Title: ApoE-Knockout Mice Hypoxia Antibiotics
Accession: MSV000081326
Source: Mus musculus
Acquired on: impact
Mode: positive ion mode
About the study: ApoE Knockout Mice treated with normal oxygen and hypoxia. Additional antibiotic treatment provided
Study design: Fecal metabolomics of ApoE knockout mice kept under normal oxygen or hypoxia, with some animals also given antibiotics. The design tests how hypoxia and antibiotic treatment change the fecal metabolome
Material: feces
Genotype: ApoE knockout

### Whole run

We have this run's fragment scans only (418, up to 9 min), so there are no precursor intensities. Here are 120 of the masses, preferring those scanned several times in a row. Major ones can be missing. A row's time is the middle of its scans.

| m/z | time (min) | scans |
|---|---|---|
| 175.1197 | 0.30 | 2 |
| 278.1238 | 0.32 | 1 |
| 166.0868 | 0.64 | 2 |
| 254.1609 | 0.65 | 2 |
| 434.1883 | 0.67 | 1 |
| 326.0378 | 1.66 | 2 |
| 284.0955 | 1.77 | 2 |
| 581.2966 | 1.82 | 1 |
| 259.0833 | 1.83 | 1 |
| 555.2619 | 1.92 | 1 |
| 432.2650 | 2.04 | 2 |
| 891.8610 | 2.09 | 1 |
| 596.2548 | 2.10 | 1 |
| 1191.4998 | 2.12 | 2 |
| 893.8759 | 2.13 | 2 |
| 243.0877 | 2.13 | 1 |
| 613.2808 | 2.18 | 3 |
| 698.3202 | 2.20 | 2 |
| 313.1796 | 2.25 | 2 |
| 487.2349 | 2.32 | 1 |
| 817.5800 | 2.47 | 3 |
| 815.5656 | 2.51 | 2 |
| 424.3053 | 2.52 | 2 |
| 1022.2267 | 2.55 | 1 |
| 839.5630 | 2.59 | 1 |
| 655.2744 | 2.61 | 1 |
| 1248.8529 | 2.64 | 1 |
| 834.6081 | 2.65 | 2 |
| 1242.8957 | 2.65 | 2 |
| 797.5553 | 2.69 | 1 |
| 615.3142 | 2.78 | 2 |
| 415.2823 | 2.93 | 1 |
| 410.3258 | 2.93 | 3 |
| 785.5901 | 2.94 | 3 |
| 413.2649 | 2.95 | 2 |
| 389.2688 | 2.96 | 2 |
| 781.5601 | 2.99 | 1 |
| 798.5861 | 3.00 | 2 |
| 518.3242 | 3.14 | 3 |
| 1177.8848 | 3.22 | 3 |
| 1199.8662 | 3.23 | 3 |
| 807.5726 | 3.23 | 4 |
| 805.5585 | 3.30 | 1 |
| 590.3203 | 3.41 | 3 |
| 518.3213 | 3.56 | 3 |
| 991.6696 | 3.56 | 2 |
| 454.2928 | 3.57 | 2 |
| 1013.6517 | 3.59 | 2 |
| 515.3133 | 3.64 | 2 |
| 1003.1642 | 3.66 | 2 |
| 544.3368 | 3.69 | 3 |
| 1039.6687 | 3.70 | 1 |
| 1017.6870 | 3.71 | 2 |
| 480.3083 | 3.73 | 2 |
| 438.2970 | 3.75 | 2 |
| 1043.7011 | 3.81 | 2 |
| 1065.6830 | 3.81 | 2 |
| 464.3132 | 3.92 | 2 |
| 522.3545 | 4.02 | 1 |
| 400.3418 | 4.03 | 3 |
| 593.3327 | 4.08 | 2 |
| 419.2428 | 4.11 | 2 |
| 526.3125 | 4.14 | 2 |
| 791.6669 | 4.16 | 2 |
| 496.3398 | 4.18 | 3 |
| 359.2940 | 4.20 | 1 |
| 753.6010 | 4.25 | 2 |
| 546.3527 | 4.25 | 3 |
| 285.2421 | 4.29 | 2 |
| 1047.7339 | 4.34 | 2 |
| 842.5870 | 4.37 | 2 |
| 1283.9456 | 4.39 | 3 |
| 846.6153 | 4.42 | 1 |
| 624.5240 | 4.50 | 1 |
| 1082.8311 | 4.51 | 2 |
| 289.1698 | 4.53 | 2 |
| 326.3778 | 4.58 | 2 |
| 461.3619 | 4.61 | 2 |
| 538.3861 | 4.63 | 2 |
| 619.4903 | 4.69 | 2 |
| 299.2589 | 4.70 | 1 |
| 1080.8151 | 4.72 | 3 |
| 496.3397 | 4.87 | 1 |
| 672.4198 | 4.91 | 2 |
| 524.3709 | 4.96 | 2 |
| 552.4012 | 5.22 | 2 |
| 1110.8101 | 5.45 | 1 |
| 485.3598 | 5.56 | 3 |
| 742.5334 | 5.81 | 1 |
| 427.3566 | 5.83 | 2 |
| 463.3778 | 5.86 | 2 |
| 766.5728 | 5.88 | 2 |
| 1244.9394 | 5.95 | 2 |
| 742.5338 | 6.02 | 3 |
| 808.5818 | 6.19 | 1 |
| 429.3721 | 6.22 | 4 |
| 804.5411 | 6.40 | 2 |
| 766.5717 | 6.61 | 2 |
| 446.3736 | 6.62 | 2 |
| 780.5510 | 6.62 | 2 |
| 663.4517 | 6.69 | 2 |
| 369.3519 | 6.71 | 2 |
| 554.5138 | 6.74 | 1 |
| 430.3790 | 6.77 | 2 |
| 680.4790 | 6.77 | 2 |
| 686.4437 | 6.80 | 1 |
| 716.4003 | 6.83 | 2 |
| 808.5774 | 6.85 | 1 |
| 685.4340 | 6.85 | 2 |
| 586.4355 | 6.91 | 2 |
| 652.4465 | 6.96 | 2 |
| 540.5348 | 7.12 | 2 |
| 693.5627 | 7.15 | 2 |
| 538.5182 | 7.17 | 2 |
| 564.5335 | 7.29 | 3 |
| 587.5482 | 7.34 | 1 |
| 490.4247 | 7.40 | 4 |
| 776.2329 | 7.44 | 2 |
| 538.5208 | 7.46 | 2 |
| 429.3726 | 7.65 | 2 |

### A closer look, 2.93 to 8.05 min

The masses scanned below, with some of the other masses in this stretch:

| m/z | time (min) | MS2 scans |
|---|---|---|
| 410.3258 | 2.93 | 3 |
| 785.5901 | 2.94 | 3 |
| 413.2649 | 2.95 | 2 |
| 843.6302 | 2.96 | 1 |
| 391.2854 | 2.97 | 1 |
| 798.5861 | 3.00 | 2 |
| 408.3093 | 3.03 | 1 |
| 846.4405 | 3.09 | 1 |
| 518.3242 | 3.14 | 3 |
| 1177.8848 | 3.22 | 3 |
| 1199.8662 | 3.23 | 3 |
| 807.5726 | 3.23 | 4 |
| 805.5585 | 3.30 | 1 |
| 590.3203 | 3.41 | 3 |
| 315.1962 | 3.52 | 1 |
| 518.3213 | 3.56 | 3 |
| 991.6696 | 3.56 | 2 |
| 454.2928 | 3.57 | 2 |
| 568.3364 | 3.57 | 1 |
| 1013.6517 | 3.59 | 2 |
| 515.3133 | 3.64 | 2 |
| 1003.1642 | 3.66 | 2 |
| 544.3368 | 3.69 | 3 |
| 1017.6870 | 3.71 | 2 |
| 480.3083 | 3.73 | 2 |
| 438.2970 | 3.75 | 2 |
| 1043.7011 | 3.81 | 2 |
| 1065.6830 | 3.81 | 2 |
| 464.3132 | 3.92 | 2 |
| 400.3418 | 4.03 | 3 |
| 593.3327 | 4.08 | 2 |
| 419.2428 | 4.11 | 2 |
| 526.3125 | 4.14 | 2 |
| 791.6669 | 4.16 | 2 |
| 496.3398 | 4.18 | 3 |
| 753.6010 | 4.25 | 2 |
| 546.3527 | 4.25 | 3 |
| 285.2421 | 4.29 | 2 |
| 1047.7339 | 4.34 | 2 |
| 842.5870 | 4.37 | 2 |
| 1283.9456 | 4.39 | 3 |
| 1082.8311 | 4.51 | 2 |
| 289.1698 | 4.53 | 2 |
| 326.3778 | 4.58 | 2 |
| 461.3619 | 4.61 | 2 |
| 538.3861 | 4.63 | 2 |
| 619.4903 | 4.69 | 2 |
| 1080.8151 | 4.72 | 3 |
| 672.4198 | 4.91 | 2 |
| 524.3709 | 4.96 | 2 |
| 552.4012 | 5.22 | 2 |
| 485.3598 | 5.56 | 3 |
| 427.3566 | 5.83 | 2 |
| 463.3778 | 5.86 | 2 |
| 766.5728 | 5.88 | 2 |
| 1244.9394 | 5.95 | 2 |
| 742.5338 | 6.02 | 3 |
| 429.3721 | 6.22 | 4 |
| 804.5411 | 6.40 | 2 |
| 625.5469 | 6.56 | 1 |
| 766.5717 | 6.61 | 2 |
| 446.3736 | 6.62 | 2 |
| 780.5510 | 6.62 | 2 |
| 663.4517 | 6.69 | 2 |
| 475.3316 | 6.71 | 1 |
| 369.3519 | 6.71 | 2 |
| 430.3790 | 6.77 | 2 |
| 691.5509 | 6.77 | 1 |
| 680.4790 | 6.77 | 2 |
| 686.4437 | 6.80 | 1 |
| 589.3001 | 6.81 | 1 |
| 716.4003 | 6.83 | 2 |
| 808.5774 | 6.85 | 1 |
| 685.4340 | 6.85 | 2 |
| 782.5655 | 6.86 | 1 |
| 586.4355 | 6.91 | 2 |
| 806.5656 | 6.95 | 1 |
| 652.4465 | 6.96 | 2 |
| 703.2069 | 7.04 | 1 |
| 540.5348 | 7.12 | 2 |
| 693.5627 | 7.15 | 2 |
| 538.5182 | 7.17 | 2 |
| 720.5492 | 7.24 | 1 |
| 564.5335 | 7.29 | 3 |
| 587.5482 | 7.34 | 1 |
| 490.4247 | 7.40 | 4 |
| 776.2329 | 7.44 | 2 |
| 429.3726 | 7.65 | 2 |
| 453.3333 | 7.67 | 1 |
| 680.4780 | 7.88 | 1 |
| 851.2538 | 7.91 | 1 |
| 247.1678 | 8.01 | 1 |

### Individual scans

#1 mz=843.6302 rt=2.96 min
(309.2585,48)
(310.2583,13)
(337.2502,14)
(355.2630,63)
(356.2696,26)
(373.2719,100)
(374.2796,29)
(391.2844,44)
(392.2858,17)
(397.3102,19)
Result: Unassigned.

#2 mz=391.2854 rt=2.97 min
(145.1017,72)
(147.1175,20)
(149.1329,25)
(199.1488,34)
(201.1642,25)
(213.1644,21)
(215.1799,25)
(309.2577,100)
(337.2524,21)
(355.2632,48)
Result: Neutral formula C24H38O4 ([M+H]+); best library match 12-Ketolithocholic acid, SMILES C1CC2(C)C(CCC3C2CC(=O)C2(C)C(C(C)CCC(=O)O)CCC32)CC1O.
Annotated peaks:
355.2632 C24H35O2+
337.2524 C24H33O+
309.2577 C23H33+
215.1799 C16H23+
213.1644 C16H21+
201.1642 C15H21+
199.1488 C15H19+
149.1329 C11H17+
147.1175 C11H15+
145.1017 C11H13+

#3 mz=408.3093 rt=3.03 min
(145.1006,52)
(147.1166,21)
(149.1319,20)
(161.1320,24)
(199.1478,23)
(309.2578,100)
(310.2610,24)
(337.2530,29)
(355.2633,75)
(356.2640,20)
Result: Elutes with scan 2, and together they fit one molecule, C24H38O4, as [M+H]+ there and [M+NH4]+ here. Tentatively 12-Ketolithocholic acid, CC(CCC(=O)O)C1CCC2C3CCC4CC(O)CCC4(C)C3CC(=O)C12C (C24H38O4, [M+NH4]+). (p = 0.54). Likely class: Steroids and steroid derivatives.
Chance of each structure for C24H38O4 [M+NH4]+:
12-Ketolithocholic acid, CC(CCC(=O)O)C1CCC2C3CCC4CC(O)CCC4(C)C3CC(=O)C12C (0.54)
7beta-Hydroxy-12-oxo-5beta-cholan-24-oic Acid, CC(CCC(=O)O)C1CCC2C3C(O)CC4CCCCC4(C)C3CC(=O)C12C (0.07)
3a,7k-chenodeoxy-cholic-acid, CC(CCC(=O)O)C1CCC2C3C(=O)CC4CC(O)CCC4(C)C3CCC12C (0.06)
none of these (0.33)
Annotated peaks:
355.2633 C24H35O2+
337.2530 C24H33O+
309.2578 C23H33+
199.1478 C15H19+
161.1320 C12H17+
149.1319 C11H17+
147.1166 C11H15+
145.1006 C11H13+

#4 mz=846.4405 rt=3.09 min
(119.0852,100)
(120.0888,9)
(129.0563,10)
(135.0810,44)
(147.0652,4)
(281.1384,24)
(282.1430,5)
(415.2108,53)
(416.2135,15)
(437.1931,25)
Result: Best ion formula, uncertain: C48H64NO12+. This ion alone may not settle the call. (p = 0.69).
Annotated peaks:
437.1931 C26H29O6+
415.2108 C24H31O6+
281.1384 C15H21O5+
147.0652 C6H11O4+
135.0810 C9H11O+
119.0852 C9H11+

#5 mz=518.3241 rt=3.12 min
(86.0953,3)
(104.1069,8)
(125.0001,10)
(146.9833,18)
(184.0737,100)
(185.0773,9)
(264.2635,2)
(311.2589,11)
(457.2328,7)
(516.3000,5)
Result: Probably LPC 18:3, C26H48NO7P, as [M+H]+. (p = 0.73).
Annotated peaks:
311.2589 C19H35O3+
184.0737 C5H15NO4P+
146.9833 C4H4O4P+
125.0001 C2H6O4P+
104.1069 C5H14NO+

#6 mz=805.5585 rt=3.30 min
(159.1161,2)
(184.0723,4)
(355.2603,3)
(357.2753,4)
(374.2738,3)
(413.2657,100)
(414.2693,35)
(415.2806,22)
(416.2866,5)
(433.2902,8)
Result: Best ion formula, uncertain: C48H78NaO8+. This ion alone may not settle the call. (p = 0.70).
Annotated peaks:
415.2806 C24H40NaO4+
413.2657 C24H38NaO4+

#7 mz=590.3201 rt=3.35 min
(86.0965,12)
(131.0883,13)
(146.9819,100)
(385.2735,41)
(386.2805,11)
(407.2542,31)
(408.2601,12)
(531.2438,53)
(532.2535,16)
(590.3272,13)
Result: A weak lead: LPC 22:6, C30H50NO7P, [M+Na]+. (p = 0.64).
Annotated peaks:
590.3272 C30H50NNaO7P+ (precursor)
532.2535 C27H42NaO7P+•
146.9819 C2H5NaO4P+
86.0965 C5H12N+

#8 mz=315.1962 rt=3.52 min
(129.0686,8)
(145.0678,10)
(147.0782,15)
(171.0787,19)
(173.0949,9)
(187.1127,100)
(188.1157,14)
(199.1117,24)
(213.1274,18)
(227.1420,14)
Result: [M+H]+ of C20H26O3; a weak lead is CC(C)c1ccc2c(c1)C(=O)CC1C(C)(C(=O)O)CCCC21C or something close to it. A better scan would help confirm this. (p = 0.61).
Chance of each structure for C20H26O3 [M+H]+:
CC(C)c1ccc2c(c1)C(=O)CC1C(C)(C(=O)O)CCCC21C (0.42)
CC(C)c1ccc2c(c1)C(=O)CC1C(C)(OC=O)CCCC21C (0.11)
none of these (0.47)
Annotated peaks:
227.1420 C16H19O+
213.1274 C15H17O+
199.1117 C14H15O+
187.1127 C13H15O+

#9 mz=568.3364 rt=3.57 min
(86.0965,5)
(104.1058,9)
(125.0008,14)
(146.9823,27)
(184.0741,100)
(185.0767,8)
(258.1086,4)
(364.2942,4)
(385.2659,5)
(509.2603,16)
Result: A weak lead: LPC 22:6, C30H50NO7P, [M+H]+. A better scan would help confirm this. (p = 0.64).
Annotated peaks:
184.0741 C5H15NO4P+
125.0008 C2H6O4P+
86.0965 C5H12N+

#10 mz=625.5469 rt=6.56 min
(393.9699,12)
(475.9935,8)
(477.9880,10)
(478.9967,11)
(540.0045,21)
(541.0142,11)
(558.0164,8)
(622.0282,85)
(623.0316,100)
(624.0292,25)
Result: Ion formula C37H73N2O5+; adduct and structure open. Much of the strong signal is not assigned to this ion.

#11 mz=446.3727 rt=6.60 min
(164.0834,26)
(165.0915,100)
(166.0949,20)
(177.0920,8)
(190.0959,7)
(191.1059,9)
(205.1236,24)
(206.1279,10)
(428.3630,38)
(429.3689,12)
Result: Best ion formula, uncertain: C29H49O3+. The selected precursor is its M+1 isotope peak. (p = 0.66)

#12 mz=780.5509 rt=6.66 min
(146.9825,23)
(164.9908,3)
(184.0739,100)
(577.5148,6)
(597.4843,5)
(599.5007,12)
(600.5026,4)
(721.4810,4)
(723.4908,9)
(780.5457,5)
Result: Best ion formula, uncertain: C42H80NNaO8P+. (p = 0.62). Likely class: Glycerophospholipids.
Annotated peaks:
780.5457 C42H80NNaO8P+ (precursor)
723.4908 C39H73NaO8P+
721.4810 C39H71NaO8P+
146.9825 C2H5NaO4P+

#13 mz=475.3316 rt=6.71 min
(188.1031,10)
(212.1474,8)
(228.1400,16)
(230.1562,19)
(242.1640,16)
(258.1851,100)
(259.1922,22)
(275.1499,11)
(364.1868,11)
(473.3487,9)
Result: Best ion formula, uncertain: C31H43N2O2+. (p = 0.61).
Annotated peaks:
259.1922 C17H25NO+•
258.1851 C17H24NO+

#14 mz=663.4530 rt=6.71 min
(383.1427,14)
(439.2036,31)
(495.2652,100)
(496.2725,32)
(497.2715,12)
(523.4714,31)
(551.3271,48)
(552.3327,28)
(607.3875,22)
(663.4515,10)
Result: [M+H]+ of C42H63O4P; probably Tris(2,4-di-tert-butylphenyl)phosphate, CC(C)(C)c1ccc(OP(=O)(Oc2ccc(C(C)(C)C)cc2C(C)(C)C)Oc2ccc(C(C)(C)C)cc2C(C)(C)C)c(C(C)(C)C)c1 or a near isomer. (p = 0.72). Likely class: Organic phosphoric acids and derivatives.
Chance of each structure for C42H63O4P [M+H]+:
Tris(2,4-di-tert-butylphenyl)phosphate, CC(C)(C)c1ccc(OP(=O)(Oc2ccc(C(C)(C)C)cc2C(C)(C)C)Oc2ccc(C(C)(C)C)cc2C(C)(C)C)c(C(C)(C)C)c1 (0.40)
none of these (0.60)
Annotated peaks:
663.4515 C42H64O4P+ (precursor)
607.3875 C38H56O4P+
551.3271 C34H48O4P+
496.2725 C30H41O4P+•
495.2652 C30H40O4P+
439.2036 C26H32O4P+
383.1427 C22H24O4P+

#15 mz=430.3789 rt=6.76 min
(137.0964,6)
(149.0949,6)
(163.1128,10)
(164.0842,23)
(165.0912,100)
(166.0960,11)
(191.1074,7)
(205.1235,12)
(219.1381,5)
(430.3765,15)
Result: Best ion formula, uncertain: C29H49O2+. The selected precursor is its M+1 isotope peak. (p = 0.69)

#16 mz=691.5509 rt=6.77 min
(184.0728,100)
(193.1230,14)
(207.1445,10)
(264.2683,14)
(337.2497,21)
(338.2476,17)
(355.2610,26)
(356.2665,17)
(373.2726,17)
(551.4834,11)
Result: Unassigned.

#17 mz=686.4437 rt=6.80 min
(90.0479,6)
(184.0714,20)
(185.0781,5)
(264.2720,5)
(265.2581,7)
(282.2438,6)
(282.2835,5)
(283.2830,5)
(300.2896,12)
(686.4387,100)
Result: Best ion formula, uncertain: C36H65NO9P+. A better scan would help confirm this.

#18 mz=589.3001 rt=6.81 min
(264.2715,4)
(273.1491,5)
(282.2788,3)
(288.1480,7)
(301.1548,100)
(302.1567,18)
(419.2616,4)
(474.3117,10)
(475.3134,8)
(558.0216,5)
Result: Likely formula C33H40N4O6 ([M+H]+, ion C33H41N4O6+). (p = 0.72).
Chance of each structure for C33H40N4O6 [M+H]+:
CCC1=C(C)C(=Cc2[nH]c(Cc3[nH]c(C=C4NC(=O)C(CC)=C4C)c(C)c3CCC(=O)O)c(CCC(=O)O)c2C)NC1=O (0.25)
CCC1=C(C)C(=Cc2[nH]c(Cc3[nH]c(C=C4NC(=O)C(C)=C4CC)c(C)c3CCC(=O)O)c(CCC(=O)O)c2C)NC1=O (0.20)
CCC1=C(C)C(=O)N=C1Cc1[nH]c(Cc2[nH]c(CC3=NC(=O)C(C)=C3CC)c(C)c2CCC(=O)O)c(CCC(=O)O)c1C (0.06)
CCC1=C(C)C(=O)NC1=Cc1[nH]c(Cc2[nH]c(CC3=NC(=O)C(C)=C3CC)c(CCC(=O)O)c2C)c(C)c1CCC(=O)O (0.04)
none of these (0.45)
Annotated peaks:
474.3117 C30H40N3O2+
301.1548 C17H21N2O3+
288.1480 C19H18N3+
273.1491 C17H21O3+

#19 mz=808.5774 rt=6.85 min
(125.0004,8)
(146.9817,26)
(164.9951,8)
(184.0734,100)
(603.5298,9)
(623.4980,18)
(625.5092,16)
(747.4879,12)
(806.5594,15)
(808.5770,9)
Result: Best ion formula, uncertain: C44H84NNaO8P+. A better scan would help confirm this. (p = 0.80).
Annotated peaks:
808.5770 C44H84NNaO8P+ (precursor)
146.9817 C2H5NaO4P+

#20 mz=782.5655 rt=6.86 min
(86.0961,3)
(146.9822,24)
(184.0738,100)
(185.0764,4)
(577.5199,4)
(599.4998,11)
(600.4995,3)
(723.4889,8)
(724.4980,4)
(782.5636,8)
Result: Best ion formula, uncertain: C42H82NNaO8P+. (p = 0.64).
Annotated peaks:
782.5636 C42H82NNaO8P+ (precursor)
723.4889 C39H73NaO8P+
146.9822 C2H5NaO4P+

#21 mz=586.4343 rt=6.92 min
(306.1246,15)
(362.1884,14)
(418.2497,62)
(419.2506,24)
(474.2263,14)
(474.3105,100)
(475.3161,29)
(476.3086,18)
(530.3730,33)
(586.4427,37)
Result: Best ion formula, uncertain: C36H61NO3P+. A better scan would help confirm this. (p = 0.71).
Annotated peaks:
586.4427 C36H61NO3P+ (precursor)
530.3730 C32H53NO3P+
474.3105 C28H45NO3P+
418.2497 C24H37NO3P+
362.1884 C20H29NO3P+
306.1246 C16H21NO3P+

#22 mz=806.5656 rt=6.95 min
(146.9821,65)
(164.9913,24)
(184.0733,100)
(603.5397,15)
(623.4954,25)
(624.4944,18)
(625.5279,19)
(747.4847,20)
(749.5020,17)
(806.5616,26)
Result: A weak lead: PC 38:6, C46H80NO8P, [M+H]+.

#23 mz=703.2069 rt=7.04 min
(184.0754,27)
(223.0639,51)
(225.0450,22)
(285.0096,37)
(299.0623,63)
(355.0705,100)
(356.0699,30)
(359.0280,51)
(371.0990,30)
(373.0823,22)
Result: Likely siloxane background ion. (p = 0.95)

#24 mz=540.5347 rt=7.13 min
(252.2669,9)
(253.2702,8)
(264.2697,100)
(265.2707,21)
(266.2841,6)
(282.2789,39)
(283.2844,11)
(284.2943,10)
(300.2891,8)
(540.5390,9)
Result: Ion formula C34H70NO3+; adduct and structure open. (p = 0.90).
Annotated peaks:
540.5390 C34H70NO3+ (precursor)
300.2891 C18H38NO2+
284.2943 C18H38NO+
282.2789 C18H36NO+
266.2841 C18H36N+
264.2697 C18H34N+

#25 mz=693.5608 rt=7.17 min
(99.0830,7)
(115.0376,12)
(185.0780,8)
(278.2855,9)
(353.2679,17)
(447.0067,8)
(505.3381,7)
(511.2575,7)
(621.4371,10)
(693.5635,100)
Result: Unknown.

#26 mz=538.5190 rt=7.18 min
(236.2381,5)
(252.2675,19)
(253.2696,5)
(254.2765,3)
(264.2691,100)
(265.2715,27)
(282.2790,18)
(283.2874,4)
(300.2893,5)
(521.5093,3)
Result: Cer 18:1;O2/16:0, C34H67NO3, [M+H]+; ceramide by its class-specific fragments.
Annotated peaks:
300.2893 C18H38NO2+
282.2790 C18H36NO+
264.2691 C18H34N+
252.2675 C17H34N+
236.2381 C16H30N+

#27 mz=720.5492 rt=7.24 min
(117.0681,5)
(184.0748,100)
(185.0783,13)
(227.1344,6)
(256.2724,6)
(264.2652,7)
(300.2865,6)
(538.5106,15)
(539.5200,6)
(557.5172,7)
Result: Ion formula C39H79NO8P+; adduct and structure open. (p = 0.97).
Annotated peaks:
539.5200 C38H67O+
184.0748 C12H10NO+

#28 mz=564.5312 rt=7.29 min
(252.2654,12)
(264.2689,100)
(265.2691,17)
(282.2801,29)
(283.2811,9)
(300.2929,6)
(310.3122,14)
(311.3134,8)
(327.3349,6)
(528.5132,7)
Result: Likely formula C36H69NO3 ([M+H]+, ion C36H70NO3+). (p = 0.93). Likely class: Sphingolipids.
Annotated peaks:
528.5132 C36H66NO+
310.3122 C20H40NO+
282.2801 C18H36NO+
264.2689 C18H34N+

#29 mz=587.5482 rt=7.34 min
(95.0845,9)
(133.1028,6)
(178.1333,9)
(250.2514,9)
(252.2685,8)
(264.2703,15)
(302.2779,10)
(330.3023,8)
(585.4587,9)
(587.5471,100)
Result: Best ion formula, uncertain: C36H72N2NaO2+. This ion alone may not settle the call. (p = 0.85).
Annotated peaks:
587.5471 C36H72N2NaO2+ (precursor)
264.2703 C18H34N+
252.2685 C17H34N+

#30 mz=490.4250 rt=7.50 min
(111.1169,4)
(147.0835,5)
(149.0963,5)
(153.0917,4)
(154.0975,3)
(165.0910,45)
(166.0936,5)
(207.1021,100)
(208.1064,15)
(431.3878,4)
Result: [M+NH4]+ of C31H52O3. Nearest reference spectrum alpha-TOCHOPHERYL ACETATE, c1(C)c(C)c(OC(C)=O)c(C)c2c1OC(C)(CCCC(C)CCCC(C)CCCC(C)C)CC2; the fit is partial, so an isomer is as likely. Branching and double-bond position are not determined by this spectrum.
Annotated peaks:
431.3878 C29H51O2+
207.1021 C12H15O3+
165.0910 C10H13O2+
153.0917 C9H13O2+
149.0963 C10H13O+
111.1169 C8H15+

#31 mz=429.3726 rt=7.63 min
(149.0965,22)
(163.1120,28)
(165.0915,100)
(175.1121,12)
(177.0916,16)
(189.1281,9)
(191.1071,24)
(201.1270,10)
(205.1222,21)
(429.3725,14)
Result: Ion formula C29H49O2+; adduct and structure open. (p = 0.99).
Chance of each structure:
Cc1c(C)c2c(c(C)c1O)C=CC(C)(CCCC(C)CCCC(C)CCCC(C)C)O2 as [M+H]+ (0.12)
Tocopherylquinone, CC1=C(C)C(=O)C(CCC(C)(O)CCCC(C)CCCC(C)CCCC(C)C)=C(C)C1=O as [M+H-H2O]+ (0.09)
Cc1c(C)c2c(c(C)c1O)CCC(C)(CCCC(C)CCCC(C)CCCC(C)(C)O)O2 as [M+H-H2O]+ (0.04)
13-hydroxy-alpha-tocopherol, Cc1c(C)c2c(c(C)c1O)CCC(C)(CCCC(C)CCCC(C)CCCC(C)CO)O2 as [M+H-H2O]+ (0.03)
none of these (0.72)
Annotated peaks:
429.3725 C29H49O2+ (precursor)
205.1222 C13H17O2+
201.1270 C14H17O+
191.1071 C12H15O2+
189.1281 C13H17O+
177.0916 C11H13O2+
175.1121 C12H15O+
165.0915 C10H13O2+
163.1120 C11H15O+
149.0965 C10H13O+

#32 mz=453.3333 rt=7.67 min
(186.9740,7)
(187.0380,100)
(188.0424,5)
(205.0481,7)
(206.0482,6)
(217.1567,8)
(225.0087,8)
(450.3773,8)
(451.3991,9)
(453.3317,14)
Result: Best ion formula, uncertain: C28H46NaO3+. This ion alone may not settle the call.

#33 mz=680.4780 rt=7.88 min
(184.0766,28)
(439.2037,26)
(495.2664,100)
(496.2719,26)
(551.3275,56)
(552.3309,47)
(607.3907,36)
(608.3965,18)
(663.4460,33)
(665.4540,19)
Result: Best ion formula, uncertain: C42H67NO4P+. (p = 0.63).
Annotated peaks:
665.4540 C41H64NO4P+•
608.3965 C38H57O4P+•
607.3907 C38H56O4P+
551.3275 C34H48O4P+
495.2664 C30H40O4P+
439.2037 C26H32O4P+
184.0766 C12H10NO+

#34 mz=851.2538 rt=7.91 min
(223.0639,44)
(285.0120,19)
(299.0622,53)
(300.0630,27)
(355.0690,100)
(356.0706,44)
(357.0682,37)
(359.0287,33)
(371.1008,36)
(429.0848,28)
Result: Likely siloxane background ion. (p = 0.95)

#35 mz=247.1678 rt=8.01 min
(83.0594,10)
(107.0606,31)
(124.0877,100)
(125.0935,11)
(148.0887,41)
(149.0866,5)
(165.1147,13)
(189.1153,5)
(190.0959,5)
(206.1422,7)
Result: Best ion formula, uncertain: C12H19N6+. The call may need more than this one scan. (p = 0.74).
Annotated peaks:
124.0877 C6H10N3+
107.0606 C6H7N2+
83.0594 C4H7N2+

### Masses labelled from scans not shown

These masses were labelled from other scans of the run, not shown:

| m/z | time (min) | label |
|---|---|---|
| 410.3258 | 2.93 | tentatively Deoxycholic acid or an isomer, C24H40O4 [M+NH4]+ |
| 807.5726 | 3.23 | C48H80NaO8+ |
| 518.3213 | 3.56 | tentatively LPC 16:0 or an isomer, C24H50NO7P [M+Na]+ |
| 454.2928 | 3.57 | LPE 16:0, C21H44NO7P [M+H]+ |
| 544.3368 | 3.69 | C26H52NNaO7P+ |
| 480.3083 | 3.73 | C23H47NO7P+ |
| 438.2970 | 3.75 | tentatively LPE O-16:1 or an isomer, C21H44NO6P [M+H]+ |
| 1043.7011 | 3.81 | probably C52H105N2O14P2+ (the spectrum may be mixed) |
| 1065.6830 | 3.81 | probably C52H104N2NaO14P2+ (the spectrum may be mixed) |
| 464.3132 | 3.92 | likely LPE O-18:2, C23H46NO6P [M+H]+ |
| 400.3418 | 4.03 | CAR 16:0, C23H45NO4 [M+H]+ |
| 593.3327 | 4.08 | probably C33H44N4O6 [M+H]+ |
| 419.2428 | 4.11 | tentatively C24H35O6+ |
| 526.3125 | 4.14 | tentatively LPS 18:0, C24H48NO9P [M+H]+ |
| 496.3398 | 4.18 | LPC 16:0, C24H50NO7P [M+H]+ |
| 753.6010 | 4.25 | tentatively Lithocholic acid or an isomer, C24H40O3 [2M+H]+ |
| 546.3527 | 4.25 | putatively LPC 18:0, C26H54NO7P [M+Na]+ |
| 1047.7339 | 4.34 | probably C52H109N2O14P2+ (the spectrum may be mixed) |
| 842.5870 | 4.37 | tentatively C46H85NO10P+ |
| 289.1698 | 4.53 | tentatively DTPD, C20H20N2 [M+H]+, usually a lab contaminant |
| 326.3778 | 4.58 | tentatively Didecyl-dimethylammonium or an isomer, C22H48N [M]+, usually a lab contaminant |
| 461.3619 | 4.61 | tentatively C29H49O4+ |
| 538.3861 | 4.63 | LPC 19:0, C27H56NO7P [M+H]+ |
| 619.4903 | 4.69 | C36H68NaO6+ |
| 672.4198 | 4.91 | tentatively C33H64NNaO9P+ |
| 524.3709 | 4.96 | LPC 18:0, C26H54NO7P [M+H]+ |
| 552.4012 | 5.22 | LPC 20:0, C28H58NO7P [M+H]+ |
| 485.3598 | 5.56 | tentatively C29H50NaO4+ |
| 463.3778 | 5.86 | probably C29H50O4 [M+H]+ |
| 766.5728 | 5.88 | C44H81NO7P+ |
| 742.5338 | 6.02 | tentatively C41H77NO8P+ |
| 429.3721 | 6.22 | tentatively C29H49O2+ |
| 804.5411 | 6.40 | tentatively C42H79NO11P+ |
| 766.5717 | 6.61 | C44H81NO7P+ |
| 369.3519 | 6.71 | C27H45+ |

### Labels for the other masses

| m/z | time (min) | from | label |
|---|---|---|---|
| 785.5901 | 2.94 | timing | probably [2M+H]+ of the molecule that gives 410.3258 (tentatively Deoxycholic acid or an isomer) |
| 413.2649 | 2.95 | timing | probably [M+Na]+ of the molecule that gives 391.2854 (putatively 12-Ketolithocholic acid) |
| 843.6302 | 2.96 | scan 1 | not assigned |
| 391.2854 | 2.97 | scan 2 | putatively 12-Ketolithocholic acid, C24H38O4 [M+H]+ |
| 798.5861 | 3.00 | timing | probably [2M+NH4]+ of the molecule that gives 391.2854 (putatively 12-Ketolithocholic acid) |
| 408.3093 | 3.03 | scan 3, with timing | probably [M+NH4]+ of the molecule that gives 391.2854 (putatively 12-Ketolithocholic acid) |
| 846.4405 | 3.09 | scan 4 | tentatively C48H64NO12+ |
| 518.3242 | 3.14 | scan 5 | likely LPC 18:3, C26H48NO7P [M+H]+ |
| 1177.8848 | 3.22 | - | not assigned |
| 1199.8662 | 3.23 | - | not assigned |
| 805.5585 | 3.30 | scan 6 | tentatively C48H78NaO8+ |
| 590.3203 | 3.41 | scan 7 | tentatively LPC 22:6, C30H50NO7P [M+Na]+ |
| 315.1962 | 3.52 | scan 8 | tentatively CC(C)c1ccc2c(c1)C(=O)CC1C(C)(C(=O)O)CCCC21C or an isomer, C20H26O3 [M+H]+ |
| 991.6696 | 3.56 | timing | probably [2M+H]+ of the molecule that gives 518.3213 (tentatively LPC 16:0 or an isomer) |
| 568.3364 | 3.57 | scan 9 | tentatively LPC 22:6, C30H50NO7P [M+H]+ |
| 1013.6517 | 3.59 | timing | probably [2M+Na]+ of the molecule that gives 518.3213 (tentatively LPC 16:0 or an isomer) |
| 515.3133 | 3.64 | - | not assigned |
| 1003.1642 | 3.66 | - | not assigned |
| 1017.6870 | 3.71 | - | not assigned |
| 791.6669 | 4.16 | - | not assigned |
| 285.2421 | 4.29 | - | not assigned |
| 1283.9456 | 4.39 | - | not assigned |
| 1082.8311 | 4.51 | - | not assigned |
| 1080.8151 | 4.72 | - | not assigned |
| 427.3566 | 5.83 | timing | probably [M+H-2H2O]+ of the molecule that gives 463.3778 (C29H50O4) |
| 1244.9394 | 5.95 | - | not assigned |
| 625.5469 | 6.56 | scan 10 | probably C37H73N2O5+ (the spectrum may be mixed) |
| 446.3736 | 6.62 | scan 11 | perhaps an isotope peak of C29H49O3+ |
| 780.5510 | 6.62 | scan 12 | tentatively C42H80NNaO8P+ |
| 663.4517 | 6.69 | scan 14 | likely Tris(2,4-di-tert-butylphenyl)phosphate or an isomer, C42H63O4P [M+H]+, usually a lab contaminant |
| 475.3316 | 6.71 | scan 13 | tentatively C31H43N2O2+ |
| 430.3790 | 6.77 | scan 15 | perhaps an isotope peak of C29H49O2+ |
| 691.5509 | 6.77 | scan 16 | not assigned |
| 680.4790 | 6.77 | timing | probably [M+NH4]+ of the molecule that gives 663.4517 (likely Tris(2,4-di-tert-butylphenyl)phosphate or an isomer), usually a lab contaminant |
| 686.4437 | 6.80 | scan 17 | tentatively C36H65NO9P+ |
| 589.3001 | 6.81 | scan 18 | probably C33H40N4O6 [M+H]+ |
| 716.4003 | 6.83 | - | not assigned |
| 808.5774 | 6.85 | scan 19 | tentatively C44H84NNaO8P+ |
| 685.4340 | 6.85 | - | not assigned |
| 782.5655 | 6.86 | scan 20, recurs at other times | tentatively C42H82NNaO8P+ (perhaps background, or a peak's tail) |
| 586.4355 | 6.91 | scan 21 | tentatively C36H61NO3P+ |
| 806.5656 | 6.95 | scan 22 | tentatively PC 38:6, C46H80NO8P [M+H]+ |
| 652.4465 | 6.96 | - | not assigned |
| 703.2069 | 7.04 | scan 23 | probably a siloxane background ion |
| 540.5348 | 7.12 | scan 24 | C34H70NO3+ |
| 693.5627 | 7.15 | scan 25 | not assigned |
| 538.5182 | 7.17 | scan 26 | Cer 18:1;O2/16:0, C34H67NO3 [M+H]+ |
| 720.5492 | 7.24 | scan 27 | C39H79NO8P+ |
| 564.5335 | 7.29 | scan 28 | probably C36H69NO3 [M+H]+ |
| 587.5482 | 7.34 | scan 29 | tentatively C36H72N2NaO2+ |
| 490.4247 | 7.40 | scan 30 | tentatively alpha-TOCHOPHERYL ACETATE or an isomer, C31H52O3 [M+NH4]+ |
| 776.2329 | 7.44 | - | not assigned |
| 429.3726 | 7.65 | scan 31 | C29H49O2+ |
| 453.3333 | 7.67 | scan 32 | tentatively C28H46NaO3+ |
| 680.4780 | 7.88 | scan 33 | tentatively C42H67NO4P+ |
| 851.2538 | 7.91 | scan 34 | probably a siloxane background ion |
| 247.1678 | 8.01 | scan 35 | tentatively C12H19N6+ |

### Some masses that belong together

- At 2.93 min, 2 masses probably come from one molecule, tentatively Deoxycholic acid or an isomer (C24H40O4): 410.3258 [M+NH4]+ and 785.5901 [2M+H]+.
- At 2.97 min, 4 masses probably come from one molecule, putatively 12-Ketolithocholic acid (C24H38O4): 391.2854 [M+H]+, 413.2649 [M+Na]+, 408.3093 [M+NH4]+ and 798.5861 [2M+NH4]+.
- At 3.56 min, 3 masses probably come from one molecule, tentatively LPC 16:0 or an isomer (C24H50NO7P): 518.3213 [M+Na]+, 991.6696 [2M+H]+ and 1013.6517 [2M+Na]+.
- At 5.86 min, 2 masses probably come from one molecule, C29H50O4: 463.3778 [M+H]+ and 427.3566 [M+H-2H2O]+.
- At 6.69 min, 2 masses probably come from one molecule, likely Tris(2,4-di-tert-butylphenyl)phosphate or an isomer (C42H63O4P), usually a lab contaminant: 663.4517 [M+H]+ and 680.4790 [M+NH4]+.